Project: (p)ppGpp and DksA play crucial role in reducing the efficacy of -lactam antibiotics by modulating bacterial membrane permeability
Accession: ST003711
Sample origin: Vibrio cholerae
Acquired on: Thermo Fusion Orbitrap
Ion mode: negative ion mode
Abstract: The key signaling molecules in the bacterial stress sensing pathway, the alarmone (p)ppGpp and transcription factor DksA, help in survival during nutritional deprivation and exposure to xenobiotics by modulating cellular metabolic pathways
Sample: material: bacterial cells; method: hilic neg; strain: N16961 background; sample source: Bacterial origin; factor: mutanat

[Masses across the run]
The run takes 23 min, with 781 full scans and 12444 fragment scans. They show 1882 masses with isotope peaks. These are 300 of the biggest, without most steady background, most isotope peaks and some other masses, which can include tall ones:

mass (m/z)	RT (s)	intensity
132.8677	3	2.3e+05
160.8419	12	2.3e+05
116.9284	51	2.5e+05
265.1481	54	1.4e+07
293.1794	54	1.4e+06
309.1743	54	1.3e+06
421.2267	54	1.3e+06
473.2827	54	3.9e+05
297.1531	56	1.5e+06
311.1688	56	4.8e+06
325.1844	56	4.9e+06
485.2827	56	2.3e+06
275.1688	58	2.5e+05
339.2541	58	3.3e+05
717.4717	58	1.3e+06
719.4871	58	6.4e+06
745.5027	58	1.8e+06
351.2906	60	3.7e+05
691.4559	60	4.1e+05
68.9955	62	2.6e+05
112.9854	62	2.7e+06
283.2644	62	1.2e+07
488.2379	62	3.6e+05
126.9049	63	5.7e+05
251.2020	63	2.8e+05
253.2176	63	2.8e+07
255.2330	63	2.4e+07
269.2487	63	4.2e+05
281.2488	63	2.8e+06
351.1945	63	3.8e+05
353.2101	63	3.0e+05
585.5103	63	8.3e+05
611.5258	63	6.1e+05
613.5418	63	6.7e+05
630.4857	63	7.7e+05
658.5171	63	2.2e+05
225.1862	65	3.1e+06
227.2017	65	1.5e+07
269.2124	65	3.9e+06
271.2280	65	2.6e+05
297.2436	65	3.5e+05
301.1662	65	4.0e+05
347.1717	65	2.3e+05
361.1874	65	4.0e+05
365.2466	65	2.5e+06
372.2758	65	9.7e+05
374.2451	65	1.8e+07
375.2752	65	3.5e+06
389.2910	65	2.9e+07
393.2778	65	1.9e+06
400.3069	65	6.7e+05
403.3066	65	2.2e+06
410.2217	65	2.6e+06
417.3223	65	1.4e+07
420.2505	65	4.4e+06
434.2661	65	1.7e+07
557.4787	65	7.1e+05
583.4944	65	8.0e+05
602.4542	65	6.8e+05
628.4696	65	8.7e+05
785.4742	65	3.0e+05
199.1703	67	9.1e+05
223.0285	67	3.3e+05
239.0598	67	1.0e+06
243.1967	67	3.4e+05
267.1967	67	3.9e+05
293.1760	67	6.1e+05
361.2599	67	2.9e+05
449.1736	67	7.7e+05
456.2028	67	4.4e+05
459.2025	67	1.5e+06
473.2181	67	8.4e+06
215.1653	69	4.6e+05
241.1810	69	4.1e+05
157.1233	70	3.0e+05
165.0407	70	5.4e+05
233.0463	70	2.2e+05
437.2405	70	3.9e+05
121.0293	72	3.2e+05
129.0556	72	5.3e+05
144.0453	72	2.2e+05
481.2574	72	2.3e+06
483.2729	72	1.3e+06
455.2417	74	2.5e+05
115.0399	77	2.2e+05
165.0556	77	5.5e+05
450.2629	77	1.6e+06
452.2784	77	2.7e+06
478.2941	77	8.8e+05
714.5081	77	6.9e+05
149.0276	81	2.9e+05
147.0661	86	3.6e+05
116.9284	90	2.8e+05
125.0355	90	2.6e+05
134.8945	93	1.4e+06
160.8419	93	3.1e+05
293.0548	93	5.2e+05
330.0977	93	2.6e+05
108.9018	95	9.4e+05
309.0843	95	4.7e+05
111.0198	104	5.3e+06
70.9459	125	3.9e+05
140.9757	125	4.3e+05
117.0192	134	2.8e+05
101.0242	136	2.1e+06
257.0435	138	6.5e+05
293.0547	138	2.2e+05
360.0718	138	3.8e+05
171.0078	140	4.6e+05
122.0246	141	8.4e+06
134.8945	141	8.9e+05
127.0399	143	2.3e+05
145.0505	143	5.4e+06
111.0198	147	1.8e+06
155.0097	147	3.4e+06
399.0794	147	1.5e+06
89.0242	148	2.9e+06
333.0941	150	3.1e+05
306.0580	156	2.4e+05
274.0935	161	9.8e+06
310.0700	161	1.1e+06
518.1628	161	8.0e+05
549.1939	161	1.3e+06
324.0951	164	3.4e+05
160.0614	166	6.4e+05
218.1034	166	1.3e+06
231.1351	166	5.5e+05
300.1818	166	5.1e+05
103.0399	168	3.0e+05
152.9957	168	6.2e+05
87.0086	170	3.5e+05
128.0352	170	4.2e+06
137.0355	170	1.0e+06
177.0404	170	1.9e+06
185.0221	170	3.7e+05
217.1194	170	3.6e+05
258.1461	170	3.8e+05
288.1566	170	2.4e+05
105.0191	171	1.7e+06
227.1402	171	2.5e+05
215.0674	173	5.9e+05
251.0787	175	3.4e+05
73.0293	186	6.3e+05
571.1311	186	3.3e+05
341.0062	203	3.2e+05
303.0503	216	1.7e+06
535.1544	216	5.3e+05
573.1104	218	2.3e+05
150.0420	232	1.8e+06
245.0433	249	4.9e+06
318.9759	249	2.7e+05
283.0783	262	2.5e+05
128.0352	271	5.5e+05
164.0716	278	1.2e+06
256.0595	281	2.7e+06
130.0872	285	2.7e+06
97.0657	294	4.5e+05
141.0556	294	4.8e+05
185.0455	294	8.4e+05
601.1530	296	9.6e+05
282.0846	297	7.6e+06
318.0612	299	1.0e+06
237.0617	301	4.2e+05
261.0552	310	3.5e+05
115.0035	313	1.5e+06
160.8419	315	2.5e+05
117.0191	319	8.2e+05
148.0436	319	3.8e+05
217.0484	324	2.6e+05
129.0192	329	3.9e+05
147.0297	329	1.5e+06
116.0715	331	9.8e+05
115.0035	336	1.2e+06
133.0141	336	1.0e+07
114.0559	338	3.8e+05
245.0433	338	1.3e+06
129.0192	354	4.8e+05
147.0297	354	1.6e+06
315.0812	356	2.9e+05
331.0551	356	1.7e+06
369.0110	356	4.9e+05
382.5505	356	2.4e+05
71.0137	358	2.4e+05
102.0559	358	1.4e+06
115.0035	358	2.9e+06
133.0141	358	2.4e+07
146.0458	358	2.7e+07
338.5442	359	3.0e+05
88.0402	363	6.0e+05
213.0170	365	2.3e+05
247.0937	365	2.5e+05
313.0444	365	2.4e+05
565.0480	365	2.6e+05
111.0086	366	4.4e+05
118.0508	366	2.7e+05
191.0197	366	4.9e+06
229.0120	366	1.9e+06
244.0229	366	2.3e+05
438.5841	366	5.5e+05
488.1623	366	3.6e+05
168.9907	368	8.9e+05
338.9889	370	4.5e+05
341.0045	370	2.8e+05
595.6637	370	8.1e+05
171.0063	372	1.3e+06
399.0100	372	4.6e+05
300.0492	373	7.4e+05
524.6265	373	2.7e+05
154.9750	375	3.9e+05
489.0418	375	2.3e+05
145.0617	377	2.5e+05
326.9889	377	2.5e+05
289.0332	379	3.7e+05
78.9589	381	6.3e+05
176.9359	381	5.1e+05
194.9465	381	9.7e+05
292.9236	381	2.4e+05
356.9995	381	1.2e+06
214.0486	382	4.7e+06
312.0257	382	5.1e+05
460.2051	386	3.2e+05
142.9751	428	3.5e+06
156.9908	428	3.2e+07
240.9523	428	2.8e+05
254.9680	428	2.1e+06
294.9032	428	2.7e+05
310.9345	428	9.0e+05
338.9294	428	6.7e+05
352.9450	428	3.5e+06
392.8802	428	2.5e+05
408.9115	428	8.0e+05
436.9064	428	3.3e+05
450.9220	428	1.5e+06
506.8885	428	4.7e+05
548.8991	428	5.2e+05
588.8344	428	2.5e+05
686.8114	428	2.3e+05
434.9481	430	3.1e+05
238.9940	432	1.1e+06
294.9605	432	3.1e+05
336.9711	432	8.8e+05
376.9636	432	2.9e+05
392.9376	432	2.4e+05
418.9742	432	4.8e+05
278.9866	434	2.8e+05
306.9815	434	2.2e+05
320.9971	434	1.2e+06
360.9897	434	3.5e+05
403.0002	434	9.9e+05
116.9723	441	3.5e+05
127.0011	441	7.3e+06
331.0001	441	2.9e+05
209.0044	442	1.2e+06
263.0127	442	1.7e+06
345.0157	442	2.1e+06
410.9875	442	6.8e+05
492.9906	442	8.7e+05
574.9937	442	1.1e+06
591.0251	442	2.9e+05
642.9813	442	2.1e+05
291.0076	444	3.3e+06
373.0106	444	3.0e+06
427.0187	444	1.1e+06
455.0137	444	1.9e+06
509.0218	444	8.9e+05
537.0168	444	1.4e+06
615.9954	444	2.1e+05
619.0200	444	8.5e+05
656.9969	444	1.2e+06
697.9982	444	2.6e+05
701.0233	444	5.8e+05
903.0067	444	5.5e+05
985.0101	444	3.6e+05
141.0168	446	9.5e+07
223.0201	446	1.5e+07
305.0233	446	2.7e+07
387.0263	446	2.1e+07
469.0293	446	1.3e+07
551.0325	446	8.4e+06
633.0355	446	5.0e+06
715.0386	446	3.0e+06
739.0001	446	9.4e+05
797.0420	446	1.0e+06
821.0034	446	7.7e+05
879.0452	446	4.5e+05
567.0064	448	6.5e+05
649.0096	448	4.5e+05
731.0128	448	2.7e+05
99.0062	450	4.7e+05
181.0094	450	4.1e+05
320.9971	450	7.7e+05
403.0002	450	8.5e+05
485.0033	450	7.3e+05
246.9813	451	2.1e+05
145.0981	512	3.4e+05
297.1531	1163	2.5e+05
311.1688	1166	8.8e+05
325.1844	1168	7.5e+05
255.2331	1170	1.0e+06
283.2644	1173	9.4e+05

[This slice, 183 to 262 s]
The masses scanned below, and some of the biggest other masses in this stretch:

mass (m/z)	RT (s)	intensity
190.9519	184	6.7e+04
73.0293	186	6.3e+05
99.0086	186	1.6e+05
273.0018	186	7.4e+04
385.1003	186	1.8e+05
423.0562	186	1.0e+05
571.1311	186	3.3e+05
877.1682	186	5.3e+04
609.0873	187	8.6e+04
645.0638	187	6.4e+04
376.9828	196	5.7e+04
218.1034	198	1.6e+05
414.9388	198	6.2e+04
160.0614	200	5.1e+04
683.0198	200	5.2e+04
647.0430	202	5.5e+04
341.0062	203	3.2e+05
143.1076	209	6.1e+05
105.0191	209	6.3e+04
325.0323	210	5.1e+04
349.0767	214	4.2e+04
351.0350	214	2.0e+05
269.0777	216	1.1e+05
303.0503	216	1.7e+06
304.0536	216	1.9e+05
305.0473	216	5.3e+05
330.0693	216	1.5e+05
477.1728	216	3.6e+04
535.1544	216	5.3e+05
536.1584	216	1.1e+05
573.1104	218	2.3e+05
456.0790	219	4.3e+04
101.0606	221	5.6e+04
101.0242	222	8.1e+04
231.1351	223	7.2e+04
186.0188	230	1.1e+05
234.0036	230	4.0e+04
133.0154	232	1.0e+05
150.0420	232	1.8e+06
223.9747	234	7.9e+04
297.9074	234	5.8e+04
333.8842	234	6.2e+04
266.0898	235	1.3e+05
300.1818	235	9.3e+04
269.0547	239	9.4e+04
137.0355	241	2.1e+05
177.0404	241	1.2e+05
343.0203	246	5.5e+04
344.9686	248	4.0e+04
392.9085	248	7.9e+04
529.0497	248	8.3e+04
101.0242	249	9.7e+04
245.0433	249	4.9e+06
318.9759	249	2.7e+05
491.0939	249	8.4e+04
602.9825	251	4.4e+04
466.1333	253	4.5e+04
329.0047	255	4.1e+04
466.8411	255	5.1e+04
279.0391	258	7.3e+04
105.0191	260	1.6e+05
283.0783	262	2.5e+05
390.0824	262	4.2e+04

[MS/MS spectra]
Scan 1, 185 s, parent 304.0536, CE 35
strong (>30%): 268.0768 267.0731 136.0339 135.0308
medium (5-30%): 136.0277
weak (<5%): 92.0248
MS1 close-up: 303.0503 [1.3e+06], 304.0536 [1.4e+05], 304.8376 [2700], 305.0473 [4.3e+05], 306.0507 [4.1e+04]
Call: Tentatively Inosine, O=c1nc[nH]c2c1ncn2C1OC(CO)C(O)C1O or a related isomer (C10H12N4O5, [M+Cl]-). The selected precursor is its M+1 isotope peak.

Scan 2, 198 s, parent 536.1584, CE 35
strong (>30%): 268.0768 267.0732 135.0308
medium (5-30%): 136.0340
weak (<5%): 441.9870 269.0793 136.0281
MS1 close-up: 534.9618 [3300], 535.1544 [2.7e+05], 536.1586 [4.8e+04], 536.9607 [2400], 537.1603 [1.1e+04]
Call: Composition C20H23N8O10-; not identified further. The selected precursor is its M+1 isotope peak.

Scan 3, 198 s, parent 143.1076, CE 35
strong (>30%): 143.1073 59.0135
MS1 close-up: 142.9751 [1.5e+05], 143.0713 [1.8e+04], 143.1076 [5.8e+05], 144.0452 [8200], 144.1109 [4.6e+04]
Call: C8H15O2-; most likely C8H16O2 as [M-H]-. No structure assigned.
Fragment ions: m/z 143.1073 precursor | m/z 59.0135 C2H3O2-
Ranked candidates for C8H16O2 [M-H]-: Hexyl acetate, CCCCCCOC(C)=O, p=0.25 | other, p=0.75

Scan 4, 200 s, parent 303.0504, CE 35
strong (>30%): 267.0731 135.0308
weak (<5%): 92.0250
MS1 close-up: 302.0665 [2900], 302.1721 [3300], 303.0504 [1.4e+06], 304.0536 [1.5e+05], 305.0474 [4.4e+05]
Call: [M+Cl]- of C10H12N4O5, probably Inosine, O=c1nc[nH]c2c1ncn2C1OC(CO)C(O)C1O.
Fragment ions: m/z 267.0731 C10H11N4O5- | m/z 135.0308 C5H3N4O- (*n1cnc2c(=O)nc[nH]c21)
Ranked candidates for C10H12N4O5 [M+Cl]-: Inosine, O=c1nc[nH]c2c1ncn2C1OC(CO)C(O)C1O, p=0.78 | other, p=0.22

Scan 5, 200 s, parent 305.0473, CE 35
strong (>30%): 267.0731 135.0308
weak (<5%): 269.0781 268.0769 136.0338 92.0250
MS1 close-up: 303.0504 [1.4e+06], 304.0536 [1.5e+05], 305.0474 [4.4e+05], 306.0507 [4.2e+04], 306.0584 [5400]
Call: C10H12ClN4O5-; most likely C10H13ClN4O5 as [M-H]-. No structure assigned. The selected precursor is its M+2 isotope peak.

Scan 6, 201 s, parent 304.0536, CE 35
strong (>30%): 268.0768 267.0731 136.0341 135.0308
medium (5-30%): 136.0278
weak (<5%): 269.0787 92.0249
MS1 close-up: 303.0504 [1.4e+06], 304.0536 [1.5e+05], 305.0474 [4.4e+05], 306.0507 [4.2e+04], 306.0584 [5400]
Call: C10H12ClN4O5-; most likely C10H13ClN4O5 as [M-H]-. No structure assigned. The selected precursor is its M+1 isotope peak.

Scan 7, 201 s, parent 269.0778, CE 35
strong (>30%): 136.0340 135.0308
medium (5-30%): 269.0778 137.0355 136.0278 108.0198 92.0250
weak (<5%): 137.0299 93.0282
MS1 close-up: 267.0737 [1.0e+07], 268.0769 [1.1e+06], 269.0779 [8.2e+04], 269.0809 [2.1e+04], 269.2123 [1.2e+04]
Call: Unknown.

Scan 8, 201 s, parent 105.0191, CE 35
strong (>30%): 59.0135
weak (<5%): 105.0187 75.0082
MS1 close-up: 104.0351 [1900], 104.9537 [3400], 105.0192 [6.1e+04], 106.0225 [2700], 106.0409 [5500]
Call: Best ion formula, uncertain: C3H5O4-.
Fragment ions: m/z 105.0187 precursor | m/z 59.0135 C2H3O2-

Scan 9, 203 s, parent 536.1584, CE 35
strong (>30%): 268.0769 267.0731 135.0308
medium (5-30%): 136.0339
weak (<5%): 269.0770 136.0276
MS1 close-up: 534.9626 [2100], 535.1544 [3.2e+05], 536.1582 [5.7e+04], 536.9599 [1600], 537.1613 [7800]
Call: Composition C20H23N8O10-; not identified further. The selected precursor is its M+1 isotope peak.

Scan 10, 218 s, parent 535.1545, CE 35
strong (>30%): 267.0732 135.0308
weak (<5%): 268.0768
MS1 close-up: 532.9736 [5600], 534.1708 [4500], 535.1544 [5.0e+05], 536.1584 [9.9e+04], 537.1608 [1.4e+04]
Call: This mass peaks at the same time as that of scan 4, and the two masses fit one molecule, C10H12N4O5, as [M+Cl]- there and [2M-H]- here. So this ion is probably C20H23N8O10-.
Fragment ions: m/z 135.0308 C5H3N4O-

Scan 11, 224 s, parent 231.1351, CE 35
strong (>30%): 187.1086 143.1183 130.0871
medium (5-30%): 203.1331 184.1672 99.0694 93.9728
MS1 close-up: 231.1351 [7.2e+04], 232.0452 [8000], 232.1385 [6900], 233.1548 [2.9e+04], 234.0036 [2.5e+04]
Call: C10H19N2O4-; most likely C10H20N2O4 as [M-H]-. No structure assigned. Class: Carboxylic acids and derivatives.
Fragment ions: m/z 187.1086 C8H15N2O3- | m/z 143.1183 C7H15N2O- | m/z 130.0871 C6H12NO2-

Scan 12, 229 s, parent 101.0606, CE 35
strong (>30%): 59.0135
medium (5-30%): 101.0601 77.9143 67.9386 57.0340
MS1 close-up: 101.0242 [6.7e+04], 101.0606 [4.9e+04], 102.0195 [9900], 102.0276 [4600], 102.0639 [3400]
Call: Composition C5H9O2-; not identified further.
Fragment ions: m/z 101.0601 precursor | m/z 59.0135 C2H3O2- | m/z 57.0340 C3H5O-

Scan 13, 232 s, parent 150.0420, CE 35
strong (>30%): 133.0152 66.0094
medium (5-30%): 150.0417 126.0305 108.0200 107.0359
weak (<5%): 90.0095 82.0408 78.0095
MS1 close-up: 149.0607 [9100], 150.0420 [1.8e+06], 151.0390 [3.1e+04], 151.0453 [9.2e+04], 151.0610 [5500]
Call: Level 2: guanine | C5H5N5O | [M-H]- | Nc1nc2nc[nH]c2c(=O)[nH]1 Isomers are not excluded. Class: Imidazopyrimidines.
Fragment ions: m/z 150.0417 precursor | m/z 108.0200 C4H2N3O- | m/z 107.0359 C4H3N4- | m/z 90.0095 C4N3- | m/z 82.0408 C3H4N3- | m/z 78.0095 C3N3-

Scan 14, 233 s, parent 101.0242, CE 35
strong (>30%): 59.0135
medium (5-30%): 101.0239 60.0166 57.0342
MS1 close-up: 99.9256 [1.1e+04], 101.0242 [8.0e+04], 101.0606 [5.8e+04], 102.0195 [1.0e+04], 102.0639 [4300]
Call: Composition C4H5O3-; not identified further.
Fragment ions: m/z 101.0239 precursor | m/z 59.0135 C2H3O2- | m/z 57.0342 C3H5O-

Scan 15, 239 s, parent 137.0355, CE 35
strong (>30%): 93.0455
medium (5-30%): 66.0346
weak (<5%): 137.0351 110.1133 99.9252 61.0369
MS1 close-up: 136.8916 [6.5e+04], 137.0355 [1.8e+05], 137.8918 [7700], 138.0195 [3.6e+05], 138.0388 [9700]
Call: C6H5N2O2-; most likely C6H6N2O2 as [M-H]-. No structure assigned.
Fragment ions: m/z 137.0351 precursor | m/z 93.0455 C5H5N2- | m/z 66.0346 C4H4N-
Ranked candidates for C6H6N2O2 [M-H]-: Urocanic acid, O=C(O)C=Cc1cnc[nH]1, p=0.26 | 2-aminonicotinic acid, Nc1ncccc1C(=O)O, p=0.08 | 6-aminonicotinic acid, Nc1ccc(C(=O)O)cn1, p=0.03 | other, p=0.63

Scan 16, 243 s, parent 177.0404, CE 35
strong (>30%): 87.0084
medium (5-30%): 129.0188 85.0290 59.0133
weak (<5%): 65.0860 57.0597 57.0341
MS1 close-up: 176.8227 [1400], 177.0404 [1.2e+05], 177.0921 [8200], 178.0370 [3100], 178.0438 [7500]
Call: [M-H]- of 2-keto-3-deoxy-d-gluconic acid (C6H10O6); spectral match. C(O)C(O)C(O)CC(=O)C(=O)O Regioisomers cannot be ruled out by MS2. Belongs to Organic acids and derivatives / Keto acids and derivatives.
Fragment ions: m/z 129.0188 C5H5O4- | m/z 87.0084 C3H3O3- | m/z 85.0290 C4H5O2- | m/z 59.0133 C2H3O2- acetate or sugar cross-ring ion | m/z 57.0341 C3H5O-

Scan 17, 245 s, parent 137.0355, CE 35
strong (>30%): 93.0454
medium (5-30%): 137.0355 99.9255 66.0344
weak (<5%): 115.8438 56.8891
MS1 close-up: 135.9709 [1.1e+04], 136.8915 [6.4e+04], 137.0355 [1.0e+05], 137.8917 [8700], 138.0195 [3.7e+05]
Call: C6H5N2O2-; most likely C6H6N2O2 as [M-H]-. No structure assigned.
Fragment ions: m/z 137.0355 precursor | m/z 93.0454 C5H5N2- | m/z 66.0344 C4H4N-
Ranked candidates for C6H6N2O2 [M-H]-: Urocanic acid, O=C(O)C=Cc1cnc[nH]1, p=0.26 | other, p=0.74

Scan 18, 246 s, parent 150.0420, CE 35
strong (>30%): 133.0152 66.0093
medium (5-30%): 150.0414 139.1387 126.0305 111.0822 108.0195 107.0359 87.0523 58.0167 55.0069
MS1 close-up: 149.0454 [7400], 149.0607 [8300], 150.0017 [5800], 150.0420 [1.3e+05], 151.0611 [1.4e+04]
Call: Putatively guanine (C5H5N5O, [M-H]-): Nc1nc2nc[nH]c2c(=O)[nH]1 Stereochemistry is not determined. Belongs to Imidazopyrimidines.
Fragment ions: m/z 150.0414 precursor | m/z 108.0195 C4H2N3O- | m/z 107.0359 C4H3N4-

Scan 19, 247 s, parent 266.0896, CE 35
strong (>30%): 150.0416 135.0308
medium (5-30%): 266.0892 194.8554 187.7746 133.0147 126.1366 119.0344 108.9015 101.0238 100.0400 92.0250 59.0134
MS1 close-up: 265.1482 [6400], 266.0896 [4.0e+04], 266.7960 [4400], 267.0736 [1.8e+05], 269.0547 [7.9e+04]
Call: Composition C10H12N5O4-; not identified further. Class: Purine nucleosides.
Fragment ions: m/z 266.0892 precursor | m/z 150.0416 C5H4N5O- | m/z 135.0308 C5H3N4O- | m/z 119.0344 C4H7O4- | m/z 101.0238 C4H5O3- | m/z 100.0400 C4H6NO2- | m/z 92.0250 C4H2N3- | m/z 59.0134 C2H3O2-

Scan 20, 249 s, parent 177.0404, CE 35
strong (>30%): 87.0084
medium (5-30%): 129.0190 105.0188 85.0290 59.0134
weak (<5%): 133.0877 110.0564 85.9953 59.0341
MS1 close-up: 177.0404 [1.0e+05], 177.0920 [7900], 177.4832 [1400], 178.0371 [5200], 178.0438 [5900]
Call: Composition C6H9O6-; not identified further.
Fragment ions: m/z 129.0190 C5H5O4- | m/z 105.0188 C3H5O4- | m/z 87.0084 C3H3O3- | m/z 85.0290 C4H5O2- | m/z 59.0134 C2H3O2-

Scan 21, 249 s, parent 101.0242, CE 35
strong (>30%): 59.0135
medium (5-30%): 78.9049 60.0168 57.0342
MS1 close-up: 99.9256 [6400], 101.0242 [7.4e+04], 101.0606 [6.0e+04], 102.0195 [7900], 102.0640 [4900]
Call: Composition C4H5O3-; not identified further.
Fragment ions: m/z 59.0135 C2H3O2- | m/z 57.0342 C3H5O-

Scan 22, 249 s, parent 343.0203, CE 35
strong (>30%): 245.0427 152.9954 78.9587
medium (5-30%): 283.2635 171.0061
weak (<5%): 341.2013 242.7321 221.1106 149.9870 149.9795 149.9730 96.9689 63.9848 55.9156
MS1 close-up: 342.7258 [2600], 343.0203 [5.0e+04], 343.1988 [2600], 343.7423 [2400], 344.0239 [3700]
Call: Formula candidates: C6H17O12P2-, score 0.93. Assuming C6H17O12P2-: assigned ions: 245.0427 C6H14O8P-, 171.0061 C3H8O6P-, 152.9954 C3H6O5P-, 96.9689 H2O4P-, 78.9587 O3P-. Neutral losses: H3PO4 to 245.0427.

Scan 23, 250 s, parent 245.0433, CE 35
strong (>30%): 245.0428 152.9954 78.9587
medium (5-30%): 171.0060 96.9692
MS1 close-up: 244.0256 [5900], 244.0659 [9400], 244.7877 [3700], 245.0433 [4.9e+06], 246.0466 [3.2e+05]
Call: Composition C6H14O8P-; not identified further.
Fragment ions: m/z 245.0428 precursor | m/z 171.0060 C3H8O6P- | m/z 152.9954 C3H6O5P- | m/z 96.9692 H2O4P- | m/z 78.9587 O3P-

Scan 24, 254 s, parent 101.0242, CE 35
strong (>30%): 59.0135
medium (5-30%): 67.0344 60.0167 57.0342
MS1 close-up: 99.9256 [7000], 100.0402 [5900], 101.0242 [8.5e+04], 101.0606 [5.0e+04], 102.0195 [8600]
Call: Composition C4H5O3-; not identified further.
Fragment ions: m/z 59.0135 C2H3O2- | m/z 57.0342 C3H5O-

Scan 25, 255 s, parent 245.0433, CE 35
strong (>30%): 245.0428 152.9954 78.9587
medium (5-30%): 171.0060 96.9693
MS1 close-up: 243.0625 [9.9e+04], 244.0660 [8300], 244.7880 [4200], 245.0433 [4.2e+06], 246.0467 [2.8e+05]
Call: Composition C6H14O8P-; not identified further.
Fragment ions: m/z 245.0428 precursor | m/z 171.0060 C3H8O6P- | m/z 152.9954 C3H6O5P- | m/z 96.9693 H2O4P- | m/z 78.9587 O3P-

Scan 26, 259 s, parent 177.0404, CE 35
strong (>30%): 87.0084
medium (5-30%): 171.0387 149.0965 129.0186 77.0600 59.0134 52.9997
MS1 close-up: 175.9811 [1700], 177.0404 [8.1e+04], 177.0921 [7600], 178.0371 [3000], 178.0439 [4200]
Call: Composition C6H9O6-; not identified further.
Fragment ions: m/z 129.0186 C5H5O4- | m/z 87.0084 C3H3O3- | m/z 77.0600 C3H9O2- | m/z 59.0134 C2H3O2-

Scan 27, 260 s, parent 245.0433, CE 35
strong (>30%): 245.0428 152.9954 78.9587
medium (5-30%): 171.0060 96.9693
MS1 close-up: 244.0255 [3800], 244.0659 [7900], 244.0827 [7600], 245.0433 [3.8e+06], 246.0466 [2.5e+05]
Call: Composition C6H14O8P-; not identified further.
Fragment ions: m/z 245.0428 precursor | m/z 171.0060 C3H8O6P- | m/z 152.9954 C3H6O5P- | m/z 96.9693 H2O4P- | m/z 78.9587 O3P-

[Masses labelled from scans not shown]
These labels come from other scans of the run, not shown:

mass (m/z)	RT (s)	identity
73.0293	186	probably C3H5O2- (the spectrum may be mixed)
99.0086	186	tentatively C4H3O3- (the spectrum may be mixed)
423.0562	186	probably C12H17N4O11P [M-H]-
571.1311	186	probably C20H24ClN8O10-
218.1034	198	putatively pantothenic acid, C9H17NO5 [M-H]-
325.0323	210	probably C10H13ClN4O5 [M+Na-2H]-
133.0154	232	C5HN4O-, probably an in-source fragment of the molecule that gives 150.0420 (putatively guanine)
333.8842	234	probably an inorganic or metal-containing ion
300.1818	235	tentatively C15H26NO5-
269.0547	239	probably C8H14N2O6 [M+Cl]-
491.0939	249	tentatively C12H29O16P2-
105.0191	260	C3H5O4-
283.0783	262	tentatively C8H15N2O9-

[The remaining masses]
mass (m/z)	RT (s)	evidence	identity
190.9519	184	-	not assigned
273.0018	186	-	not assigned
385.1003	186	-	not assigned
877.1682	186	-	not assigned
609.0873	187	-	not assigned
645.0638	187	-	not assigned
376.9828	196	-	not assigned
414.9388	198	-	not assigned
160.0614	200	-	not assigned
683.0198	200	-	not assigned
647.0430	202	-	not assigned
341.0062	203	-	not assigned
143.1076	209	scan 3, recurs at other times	probably C8H16O2 [M-H]- (perhaps background, or a peak's tail)
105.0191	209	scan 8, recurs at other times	tentatively C3H5O4- (perhaps background, or a peak's tail)
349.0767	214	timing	probably [M-H+CH3COONa]- of the molecule that gives 303.0503 (likely Inosine)
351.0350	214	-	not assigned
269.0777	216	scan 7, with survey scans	probably an isotope peak of 267.0737
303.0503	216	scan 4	likely Inosine, C10H12N4O5 [M+Cl]-
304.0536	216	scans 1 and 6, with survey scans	probably an isotope peak of 303.0503
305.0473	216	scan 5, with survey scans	probably an isotope peak of 303.0503
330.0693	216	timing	probably [M+NO3]- of the molecule that gives 303.0503 (likely Inosine)
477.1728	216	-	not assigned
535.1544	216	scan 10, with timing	probably [2M-H]- of the molecule that gives 303.0503 (likely Inosine)
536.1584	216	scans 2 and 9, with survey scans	probably an isotope peak of 535.1544
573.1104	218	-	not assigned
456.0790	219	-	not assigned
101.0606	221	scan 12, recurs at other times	C5H9O2- (perhaps background, or a peak's tail)
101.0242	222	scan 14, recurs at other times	C4H5O3- (perhaps background, or a peak's tail)
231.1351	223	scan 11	probably C10H20N2O4 [M-H]-
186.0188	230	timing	probably [M+Cl]- of the molecule that gives 150.0420 (putatively guanine)
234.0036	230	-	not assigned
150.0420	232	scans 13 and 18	putatively guanine, C5H5N5O [M-H]-
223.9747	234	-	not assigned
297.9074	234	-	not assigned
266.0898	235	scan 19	C10H12N5O4-
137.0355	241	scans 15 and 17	probably C6H6N2O2 [M-H]-
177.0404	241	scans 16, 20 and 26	putatively 2-keto-3-deoxy-d-gluconic acid, C6H10O6 [M-H]-
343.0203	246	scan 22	not assigned
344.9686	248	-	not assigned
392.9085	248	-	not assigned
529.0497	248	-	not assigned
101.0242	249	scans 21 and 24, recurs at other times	C4H5O3- (perhaps background, or a peak's tail)
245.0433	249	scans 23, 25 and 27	C6H14O8P-
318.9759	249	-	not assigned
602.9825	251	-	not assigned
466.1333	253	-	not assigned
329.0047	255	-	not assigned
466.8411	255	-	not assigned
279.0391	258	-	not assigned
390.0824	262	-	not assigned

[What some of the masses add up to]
- At 216 s, 4 masses probably come from one molecule, likely Inosine (C10H12N4O5): 303.0503 [M+Cl]-, 330.0693 [M+NO3]-, 349.0767 [M-H+CH3COONa]- and 535.1544 [2M-H]-.
- At 232 s, 3 masses probably come from one molecule, putatively guanine (C5H5N5O): 150.0420 [M-H]-, 186.0188 [M+Cl]- and 133.0154 fragment.